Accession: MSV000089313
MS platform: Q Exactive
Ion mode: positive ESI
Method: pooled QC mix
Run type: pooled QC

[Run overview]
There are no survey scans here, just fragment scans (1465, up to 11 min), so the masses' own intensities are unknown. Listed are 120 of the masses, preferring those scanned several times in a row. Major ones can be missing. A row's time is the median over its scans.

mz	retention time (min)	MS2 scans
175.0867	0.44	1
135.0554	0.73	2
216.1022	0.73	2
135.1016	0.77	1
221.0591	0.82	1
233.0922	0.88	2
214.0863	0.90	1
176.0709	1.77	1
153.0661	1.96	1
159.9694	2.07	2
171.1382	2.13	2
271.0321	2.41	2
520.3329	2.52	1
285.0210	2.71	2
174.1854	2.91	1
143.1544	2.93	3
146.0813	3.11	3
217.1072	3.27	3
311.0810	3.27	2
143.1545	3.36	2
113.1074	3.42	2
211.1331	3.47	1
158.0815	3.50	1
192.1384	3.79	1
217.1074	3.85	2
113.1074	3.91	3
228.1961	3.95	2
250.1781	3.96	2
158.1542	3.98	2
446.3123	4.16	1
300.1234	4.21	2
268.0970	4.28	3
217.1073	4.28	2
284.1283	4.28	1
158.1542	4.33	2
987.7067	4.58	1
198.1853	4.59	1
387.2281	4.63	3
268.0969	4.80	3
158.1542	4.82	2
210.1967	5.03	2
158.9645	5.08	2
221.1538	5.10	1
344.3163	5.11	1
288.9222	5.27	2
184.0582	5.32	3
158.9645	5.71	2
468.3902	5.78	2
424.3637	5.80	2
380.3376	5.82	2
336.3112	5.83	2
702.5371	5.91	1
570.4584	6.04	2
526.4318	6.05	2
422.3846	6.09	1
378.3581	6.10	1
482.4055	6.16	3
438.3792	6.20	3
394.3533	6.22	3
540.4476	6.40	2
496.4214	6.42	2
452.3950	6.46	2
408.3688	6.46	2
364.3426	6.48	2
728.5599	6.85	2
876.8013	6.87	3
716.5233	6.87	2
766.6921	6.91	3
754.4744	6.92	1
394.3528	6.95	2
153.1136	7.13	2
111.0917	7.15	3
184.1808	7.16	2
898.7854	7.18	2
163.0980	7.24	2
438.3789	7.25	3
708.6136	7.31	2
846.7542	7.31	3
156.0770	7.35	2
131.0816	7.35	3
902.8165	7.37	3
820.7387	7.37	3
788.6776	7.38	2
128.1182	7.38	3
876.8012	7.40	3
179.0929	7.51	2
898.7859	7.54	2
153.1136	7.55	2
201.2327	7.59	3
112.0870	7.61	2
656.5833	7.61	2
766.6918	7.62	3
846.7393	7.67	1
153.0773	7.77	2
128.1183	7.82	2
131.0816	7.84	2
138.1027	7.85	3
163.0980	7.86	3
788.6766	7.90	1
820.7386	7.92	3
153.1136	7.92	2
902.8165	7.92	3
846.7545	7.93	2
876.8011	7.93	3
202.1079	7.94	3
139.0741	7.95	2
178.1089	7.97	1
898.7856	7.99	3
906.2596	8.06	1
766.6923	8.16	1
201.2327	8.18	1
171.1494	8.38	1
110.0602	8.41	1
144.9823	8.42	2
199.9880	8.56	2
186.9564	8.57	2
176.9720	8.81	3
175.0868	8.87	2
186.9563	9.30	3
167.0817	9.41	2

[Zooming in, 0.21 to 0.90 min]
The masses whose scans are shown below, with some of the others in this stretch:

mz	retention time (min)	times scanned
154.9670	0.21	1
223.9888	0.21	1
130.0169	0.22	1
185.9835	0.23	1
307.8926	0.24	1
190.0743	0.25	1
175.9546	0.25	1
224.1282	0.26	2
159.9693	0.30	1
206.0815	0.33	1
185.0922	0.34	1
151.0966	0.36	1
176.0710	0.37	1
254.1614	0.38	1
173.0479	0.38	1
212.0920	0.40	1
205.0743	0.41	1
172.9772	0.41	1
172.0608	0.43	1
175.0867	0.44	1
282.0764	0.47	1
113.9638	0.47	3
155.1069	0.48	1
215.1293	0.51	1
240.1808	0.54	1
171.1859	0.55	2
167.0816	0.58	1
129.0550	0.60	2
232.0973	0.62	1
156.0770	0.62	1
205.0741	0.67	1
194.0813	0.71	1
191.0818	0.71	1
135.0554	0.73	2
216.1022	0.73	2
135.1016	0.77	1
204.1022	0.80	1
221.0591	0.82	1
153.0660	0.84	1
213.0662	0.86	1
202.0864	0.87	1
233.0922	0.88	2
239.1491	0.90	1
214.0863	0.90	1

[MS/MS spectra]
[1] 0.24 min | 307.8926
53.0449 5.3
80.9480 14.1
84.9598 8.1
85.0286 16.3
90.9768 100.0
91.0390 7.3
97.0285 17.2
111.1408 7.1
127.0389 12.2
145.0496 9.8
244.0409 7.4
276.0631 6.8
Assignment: Likely inorganic or metal-containing ion. A better scan would help confirm this.

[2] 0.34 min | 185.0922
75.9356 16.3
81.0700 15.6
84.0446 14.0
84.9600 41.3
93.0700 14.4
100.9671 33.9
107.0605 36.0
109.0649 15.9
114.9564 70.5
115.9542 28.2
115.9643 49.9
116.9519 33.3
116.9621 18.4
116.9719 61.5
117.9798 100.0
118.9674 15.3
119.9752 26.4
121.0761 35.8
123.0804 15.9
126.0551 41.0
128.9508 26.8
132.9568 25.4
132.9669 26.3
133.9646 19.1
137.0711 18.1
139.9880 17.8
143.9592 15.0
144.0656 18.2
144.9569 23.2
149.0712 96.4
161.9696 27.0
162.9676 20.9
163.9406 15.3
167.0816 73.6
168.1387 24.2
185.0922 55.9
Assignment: Fragments: 167.0816 C8H11N2O2+, 149.0712 C8H9N2O+, 126.0551 C6H8NO2+. The ion is C8H13N2O3+. Some main peaks are unassigned, so the spectrum may be mixed.

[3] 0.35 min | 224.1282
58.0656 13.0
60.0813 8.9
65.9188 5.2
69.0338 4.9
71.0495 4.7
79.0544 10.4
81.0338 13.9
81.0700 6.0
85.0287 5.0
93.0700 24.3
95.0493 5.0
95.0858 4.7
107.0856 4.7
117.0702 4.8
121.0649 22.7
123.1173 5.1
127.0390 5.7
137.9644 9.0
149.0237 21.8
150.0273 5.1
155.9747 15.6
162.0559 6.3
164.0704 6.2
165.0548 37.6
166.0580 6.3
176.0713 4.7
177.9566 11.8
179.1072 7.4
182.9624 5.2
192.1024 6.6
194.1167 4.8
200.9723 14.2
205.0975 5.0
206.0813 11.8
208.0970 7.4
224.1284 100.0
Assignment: Fragment formulas: 165.0548 C9H9O3+, 121.0649 C8H9O+, 93.0700 C7H9+, 81.0338 C5H5O+, 79.0544 C6H7+, 58.0656 C3H8N+. Best ion formula, uncertain: C12H18NO3+.

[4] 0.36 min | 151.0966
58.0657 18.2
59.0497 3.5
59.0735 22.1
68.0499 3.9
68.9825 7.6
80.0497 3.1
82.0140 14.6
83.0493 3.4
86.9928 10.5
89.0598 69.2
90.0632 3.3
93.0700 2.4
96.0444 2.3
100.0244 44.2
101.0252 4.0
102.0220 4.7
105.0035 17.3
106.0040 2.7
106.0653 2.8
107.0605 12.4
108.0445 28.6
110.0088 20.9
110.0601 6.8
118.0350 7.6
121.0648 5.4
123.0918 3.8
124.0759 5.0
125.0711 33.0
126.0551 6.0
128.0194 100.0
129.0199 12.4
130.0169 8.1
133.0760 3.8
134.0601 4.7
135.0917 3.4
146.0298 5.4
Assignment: Ion C6H15O4+, likely [M+H]+ of C6H14O4; structure open. Some main peaks are unassigned, so the spectrum may be mixed.

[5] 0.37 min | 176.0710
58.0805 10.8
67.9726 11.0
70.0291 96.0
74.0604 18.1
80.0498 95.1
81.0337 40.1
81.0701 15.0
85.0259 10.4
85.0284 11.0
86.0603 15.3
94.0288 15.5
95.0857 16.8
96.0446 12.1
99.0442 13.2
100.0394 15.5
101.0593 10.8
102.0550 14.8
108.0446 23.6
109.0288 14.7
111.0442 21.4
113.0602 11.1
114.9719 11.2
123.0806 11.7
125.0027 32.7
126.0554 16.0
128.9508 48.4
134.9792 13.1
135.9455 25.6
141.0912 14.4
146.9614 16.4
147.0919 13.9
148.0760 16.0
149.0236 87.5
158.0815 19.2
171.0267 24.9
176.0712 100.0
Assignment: Assigned product ions: 80.0498 C5H6N+, 70.0291 C3H4NO+. Best ion formula, uncertain: C10H10NO2+.

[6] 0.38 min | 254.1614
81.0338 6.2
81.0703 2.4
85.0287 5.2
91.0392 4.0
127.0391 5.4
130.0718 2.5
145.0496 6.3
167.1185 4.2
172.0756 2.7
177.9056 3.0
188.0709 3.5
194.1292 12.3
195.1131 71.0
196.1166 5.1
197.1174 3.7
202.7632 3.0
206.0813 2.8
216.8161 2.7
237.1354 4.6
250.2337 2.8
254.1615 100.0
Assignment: Tentatively Verpacamide A, NC(N)=NCCCC1NC(=O)C2CCCN2C1=O or a related isomer (C11H19N5O2, [M+H]+).

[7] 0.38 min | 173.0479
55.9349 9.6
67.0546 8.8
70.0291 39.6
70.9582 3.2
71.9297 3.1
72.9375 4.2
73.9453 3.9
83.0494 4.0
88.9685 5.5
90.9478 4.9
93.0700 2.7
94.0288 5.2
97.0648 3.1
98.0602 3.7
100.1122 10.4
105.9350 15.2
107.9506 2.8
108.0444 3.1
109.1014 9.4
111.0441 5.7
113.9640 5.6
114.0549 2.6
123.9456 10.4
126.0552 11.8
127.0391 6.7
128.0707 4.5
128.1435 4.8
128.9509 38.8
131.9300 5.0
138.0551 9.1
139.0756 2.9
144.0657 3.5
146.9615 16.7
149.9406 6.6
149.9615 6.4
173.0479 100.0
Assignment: Fragments with one fitting formula: 98.0602 C5H8NO+, 94.0288 C5H4NO+, 83.0494 C5H7O+, 70.0291 C3H4NO+, 67.0546 C5H7+.

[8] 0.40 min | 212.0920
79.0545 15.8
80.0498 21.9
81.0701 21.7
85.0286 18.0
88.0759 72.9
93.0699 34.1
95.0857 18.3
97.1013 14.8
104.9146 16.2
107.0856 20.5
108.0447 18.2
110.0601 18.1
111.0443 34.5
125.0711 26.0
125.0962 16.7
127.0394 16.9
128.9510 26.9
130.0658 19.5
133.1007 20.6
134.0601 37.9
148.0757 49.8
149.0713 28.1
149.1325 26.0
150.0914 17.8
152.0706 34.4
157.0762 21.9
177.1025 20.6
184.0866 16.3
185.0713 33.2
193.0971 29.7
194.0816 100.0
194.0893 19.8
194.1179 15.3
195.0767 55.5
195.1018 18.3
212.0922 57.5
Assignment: Fragments: 194.0816 C10H12NO3+, 152.0706 C8H10NO2+, 148.0757 C9H10NO+, 134.0601 C8H8NO+, 111.0443 C6H7O2+, 88.0759 C4H10NO+. Ion C10H14NO4+, likely [M+H]+ of C10H13NO4; structure open.

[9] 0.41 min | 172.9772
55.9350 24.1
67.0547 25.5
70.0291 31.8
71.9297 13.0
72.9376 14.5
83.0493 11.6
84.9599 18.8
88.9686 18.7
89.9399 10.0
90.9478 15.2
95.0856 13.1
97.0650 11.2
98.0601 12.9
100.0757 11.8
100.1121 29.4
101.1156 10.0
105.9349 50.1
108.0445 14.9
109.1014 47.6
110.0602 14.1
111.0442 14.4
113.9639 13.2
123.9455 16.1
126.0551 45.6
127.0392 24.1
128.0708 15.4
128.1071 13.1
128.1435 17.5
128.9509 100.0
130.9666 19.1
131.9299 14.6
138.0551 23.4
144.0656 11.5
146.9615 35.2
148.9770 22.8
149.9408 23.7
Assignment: Likely inorganic or metal-containing ion.

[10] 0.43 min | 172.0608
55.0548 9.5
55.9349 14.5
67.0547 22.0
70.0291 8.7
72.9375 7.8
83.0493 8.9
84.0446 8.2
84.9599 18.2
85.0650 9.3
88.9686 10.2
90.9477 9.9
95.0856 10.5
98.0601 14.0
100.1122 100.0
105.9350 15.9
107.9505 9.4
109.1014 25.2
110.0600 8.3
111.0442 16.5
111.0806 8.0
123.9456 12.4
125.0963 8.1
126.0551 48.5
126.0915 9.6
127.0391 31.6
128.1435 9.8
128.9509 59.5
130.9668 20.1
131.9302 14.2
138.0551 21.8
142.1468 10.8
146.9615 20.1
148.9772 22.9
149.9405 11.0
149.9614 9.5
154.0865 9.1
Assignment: The ion is C7H10NO4+. A better scan would help confirm this. Some main peaks are unassigned, so the spectrum may be mixed.

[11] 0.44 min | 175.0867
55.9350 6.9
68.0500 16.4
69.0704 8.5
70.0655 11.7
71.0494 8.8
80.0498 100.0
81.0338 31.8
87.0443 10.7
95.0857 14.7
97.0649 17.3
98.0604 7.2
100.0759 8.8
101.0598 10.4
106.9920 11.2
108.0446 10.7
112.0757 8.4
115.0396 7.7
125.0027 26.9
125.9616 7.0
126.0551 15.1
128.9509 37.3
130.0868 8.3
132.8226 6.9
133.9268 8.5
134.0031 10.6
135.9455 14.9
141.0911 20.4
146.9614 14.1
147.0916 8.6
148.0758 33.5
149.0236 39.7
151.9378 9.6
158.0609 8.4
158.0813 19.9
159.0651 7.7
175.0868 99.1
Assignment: Peaks explained: 148.0758 C9H10NO+, 81.0338 C5H5O+, 80.0498 C5H6N+. Best ion formula, uncertain: C10H11N2O+.

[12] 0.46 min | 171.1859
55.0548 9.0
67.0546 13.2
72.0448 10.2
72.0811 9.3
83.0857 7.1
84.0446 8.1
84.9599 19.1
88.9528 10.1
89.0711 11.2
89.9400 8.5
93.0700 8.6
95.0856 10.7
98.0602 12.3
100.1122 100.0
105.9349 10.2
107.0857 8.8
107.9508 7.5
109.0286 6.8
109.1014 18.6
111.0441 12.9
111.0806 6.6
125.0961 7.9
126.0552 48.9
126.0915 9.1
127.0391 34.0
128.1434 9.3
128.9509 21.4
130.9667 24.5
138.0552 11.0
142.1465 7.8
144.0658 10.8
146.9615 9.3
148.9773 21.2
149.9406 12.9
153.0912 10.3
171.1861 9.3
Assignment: Ion C10H23N2+, likely [M+H]+ of C10H22N2; structure open. Some main peaks are unassigned, so the spectrum may be mixed.

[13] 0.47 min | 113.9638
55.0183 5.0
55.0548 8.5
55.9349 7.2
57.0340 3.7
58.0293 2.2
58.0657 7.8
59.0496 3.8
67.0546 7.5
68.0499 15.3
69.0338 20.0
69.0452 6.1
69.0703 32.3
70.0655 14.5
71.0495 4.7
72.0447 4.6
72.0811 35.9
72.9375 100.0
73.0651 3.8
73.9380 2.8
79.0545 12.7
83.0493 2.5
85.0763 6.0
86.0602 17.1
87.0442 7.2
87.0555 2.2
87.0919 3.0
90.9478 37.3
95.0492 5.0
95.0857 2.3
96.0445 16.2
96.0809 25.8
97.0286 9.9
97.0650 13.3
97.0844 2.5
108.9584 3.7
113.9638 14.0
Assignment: Likely iron adduct ion: FeC2H4NO+. A better scan would help confirm this.

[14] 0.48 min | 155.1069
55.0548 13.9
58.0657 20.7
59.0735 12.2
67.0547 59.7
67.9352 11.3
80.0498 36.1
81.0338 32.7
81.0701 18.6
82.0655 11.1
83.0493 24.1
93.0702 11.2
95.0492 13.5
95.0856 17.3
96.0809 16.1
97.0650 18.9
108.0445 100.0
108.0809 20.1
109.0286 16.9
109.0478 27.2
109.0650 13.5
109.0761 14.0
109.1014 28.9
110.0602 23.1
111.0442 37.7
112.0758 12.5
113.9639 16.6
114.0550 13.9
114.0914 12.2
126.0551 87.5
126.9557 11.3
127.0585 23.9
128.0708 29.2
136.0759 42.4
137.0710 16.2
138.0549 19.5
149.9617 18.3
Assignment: Assigned product ions: 111.0442 C6H7O2+, 109.1014 C8H13+, 97.0650 C6H9O+, 83.0493 C5H7O+, 81.0338 C5H5O+, 67.0547 C5H7+. Ion C9H15O2+, likely [M+H]+ of C9H14O2; structure open. Some main peaks are unassigned, so the spectrum may be mixed.

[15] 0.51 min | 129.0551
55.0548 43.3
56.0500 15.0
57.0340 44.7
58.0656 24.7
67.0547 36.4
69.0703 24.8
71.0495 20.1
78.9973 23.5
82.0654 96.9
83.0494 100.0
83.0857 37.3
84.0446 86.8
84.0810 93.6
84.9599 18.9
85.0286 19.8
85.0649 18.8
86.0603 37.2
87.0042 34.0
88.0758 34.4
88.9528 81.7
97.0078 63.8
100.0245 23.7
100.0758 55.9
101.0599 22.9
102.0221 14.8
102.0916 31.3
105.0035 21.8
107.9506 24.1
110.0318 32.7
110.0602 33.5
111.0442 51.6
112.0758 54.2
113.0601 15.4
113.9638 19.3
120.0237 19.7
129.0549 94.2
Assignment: Precursor loses H2O to 111.0442, CO to 101.0599, CH2O2 to 83.0494, C2H2O3 to 55.0548. Fragments with one fitting formula: 111.0442 C6H7O2+, 84.0446 C4H6NO+, 83.0494 C5H7O+, 69.0703 C5H9+, 67.0547 C5H7+. Often a marker: 84.0446 (glutamate or glutamine fragment); isomers are possible.

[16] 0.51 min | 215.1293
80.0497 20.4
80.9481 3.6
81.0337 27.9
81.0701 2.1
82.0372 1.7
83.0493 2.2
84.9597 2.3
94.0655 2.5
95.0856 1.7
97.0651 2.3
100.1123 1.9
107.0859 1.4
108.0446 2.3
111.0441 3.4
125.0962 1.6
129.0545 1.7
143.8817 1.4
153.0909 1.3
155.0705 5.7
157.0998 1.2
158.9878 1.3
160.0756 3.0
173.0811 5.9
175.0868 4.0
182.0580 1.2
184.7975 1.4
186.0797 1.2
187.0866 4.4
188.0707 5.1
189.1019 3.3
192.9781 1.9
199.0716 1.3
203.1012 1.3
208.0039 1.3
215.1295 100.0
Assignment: Fragments with one fitting formula: 173.0811 C8H13O4+, 155.0705 C8H11O3+, 111.0441 C6H7O2+, 81.0337 C5H5O+, 80.0497 C5H6N+.

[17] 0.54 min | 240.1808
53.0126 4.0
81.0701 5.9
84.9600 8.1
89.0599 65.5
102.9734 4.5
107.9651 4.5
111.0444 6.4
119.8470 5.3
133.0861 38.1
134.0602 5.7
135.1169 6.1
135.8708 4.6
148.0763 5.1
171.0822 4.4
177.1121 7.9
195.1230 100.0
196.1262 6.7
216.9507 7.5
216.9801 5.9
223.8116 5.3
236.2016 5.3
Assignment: Ion C10H26NO5+, likely [M+NH4]+ of C10H22O5; structure open. Class: Organooxygen compounds. A better scan would help confirm this.
Ranked candidates for C10H22O5 [M+NH4]+: 3,6,9,12-Tetraoxatetradecan-1-ol, CCOCCOCCOCCOCCO 46%; none of these 54%

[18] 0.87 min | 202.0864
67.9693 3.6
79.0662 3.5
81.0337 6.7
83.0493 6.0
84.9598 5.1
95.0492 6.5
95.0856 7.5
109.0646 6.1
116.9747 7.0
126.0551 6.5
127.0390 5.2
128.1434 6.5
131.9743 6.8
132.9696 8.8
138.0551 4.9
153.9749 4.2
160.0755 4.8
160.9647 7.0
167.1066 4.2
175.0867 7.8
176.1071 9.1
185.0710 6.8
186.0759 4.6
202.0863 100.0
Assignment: Best ion formula, uncertain: C12H12NO2+. This spectrum alone may not be enough to confirm it.

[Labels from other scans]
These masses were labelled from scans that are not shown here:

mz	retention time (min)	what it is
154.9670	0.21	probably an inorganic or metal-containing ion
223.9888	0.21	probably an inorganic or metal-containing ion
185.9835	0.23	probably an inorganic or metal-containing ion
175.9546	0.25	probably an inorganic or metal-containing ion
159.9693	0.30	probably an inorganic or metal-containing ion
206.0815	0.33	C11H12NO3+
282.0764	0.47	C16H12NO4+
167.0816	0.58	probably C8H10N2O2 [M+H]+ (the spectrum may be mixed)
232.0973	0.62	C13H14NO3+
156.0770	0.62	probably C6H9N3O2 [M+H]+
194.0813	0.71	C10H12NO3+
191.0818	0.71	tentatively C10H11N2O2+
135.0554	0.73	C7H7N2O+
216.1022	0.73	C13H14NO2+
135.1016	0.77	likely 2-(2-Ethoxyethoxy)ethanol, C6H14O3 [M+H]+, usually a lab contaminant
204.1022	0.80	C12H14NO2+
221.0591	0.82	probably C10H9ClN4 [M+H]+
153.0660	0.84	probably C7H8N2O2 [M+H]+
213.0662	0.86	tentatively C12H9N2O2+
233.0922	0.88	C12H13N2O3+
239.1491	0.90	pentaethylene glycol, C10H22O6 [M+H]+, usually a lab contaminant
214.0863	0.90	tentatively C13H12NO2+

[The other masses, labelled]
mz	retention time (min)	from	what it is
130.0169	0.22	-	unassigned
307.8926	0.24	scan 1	probably an inorganic or metal-containing ion
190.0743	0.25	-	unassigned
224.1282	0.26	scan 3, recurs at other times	tentatively C12H18NO3+ (perhaps background, or a peak's tail)
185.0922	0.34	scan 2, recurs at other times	probably C8H13N2O3+ (the spectrum may be mixed) (perhaps background, or a peak's tail)
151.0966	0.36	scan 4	probably C6H14O4 [M+H]+ (the spectrum may be mixed)
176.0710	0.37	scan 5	tentatively C10H10NO2+
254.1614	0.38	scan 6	tentatively Verpacamide A or an isomer, C11H19N5O2 [M+H]+
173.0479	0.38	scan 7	unassigned
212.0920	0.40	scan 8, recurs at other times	probably C10H13NO4 [M+H]+ (perhaps background, or a peak's tail)
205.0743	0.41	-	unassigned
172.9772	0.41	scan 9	probably an inorganic or metal-containing ion
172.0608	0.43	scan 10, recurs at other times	probably C7H10NO4+ (the spectrum may be mixed) (perhaps background, or a peak's tail)
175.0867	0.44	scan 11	tentatively C10H11N2O+
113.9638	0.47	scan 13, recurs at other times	probably an iron adduct ion (perhaps background, or a peak's tail)
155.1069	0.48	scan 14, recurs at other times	probably C9H14O2 [M+H]+ (the spectrum may be mixed) (perhaps background, or a peak's tail)
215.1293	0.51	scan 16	unassigned
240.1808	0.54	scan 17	probably C10H22O5 [M+NH4]+
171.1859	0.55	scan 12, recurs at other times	probably C10H22N2 [M+H]+ (the spectrum may be mixed) (perhaps background, or a peak's tail)
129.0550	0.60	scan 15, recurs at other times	unassigned (perhaps background, or a peak's tail)
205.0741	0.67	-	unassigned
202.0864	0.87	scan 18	tentatively C12H12NO2+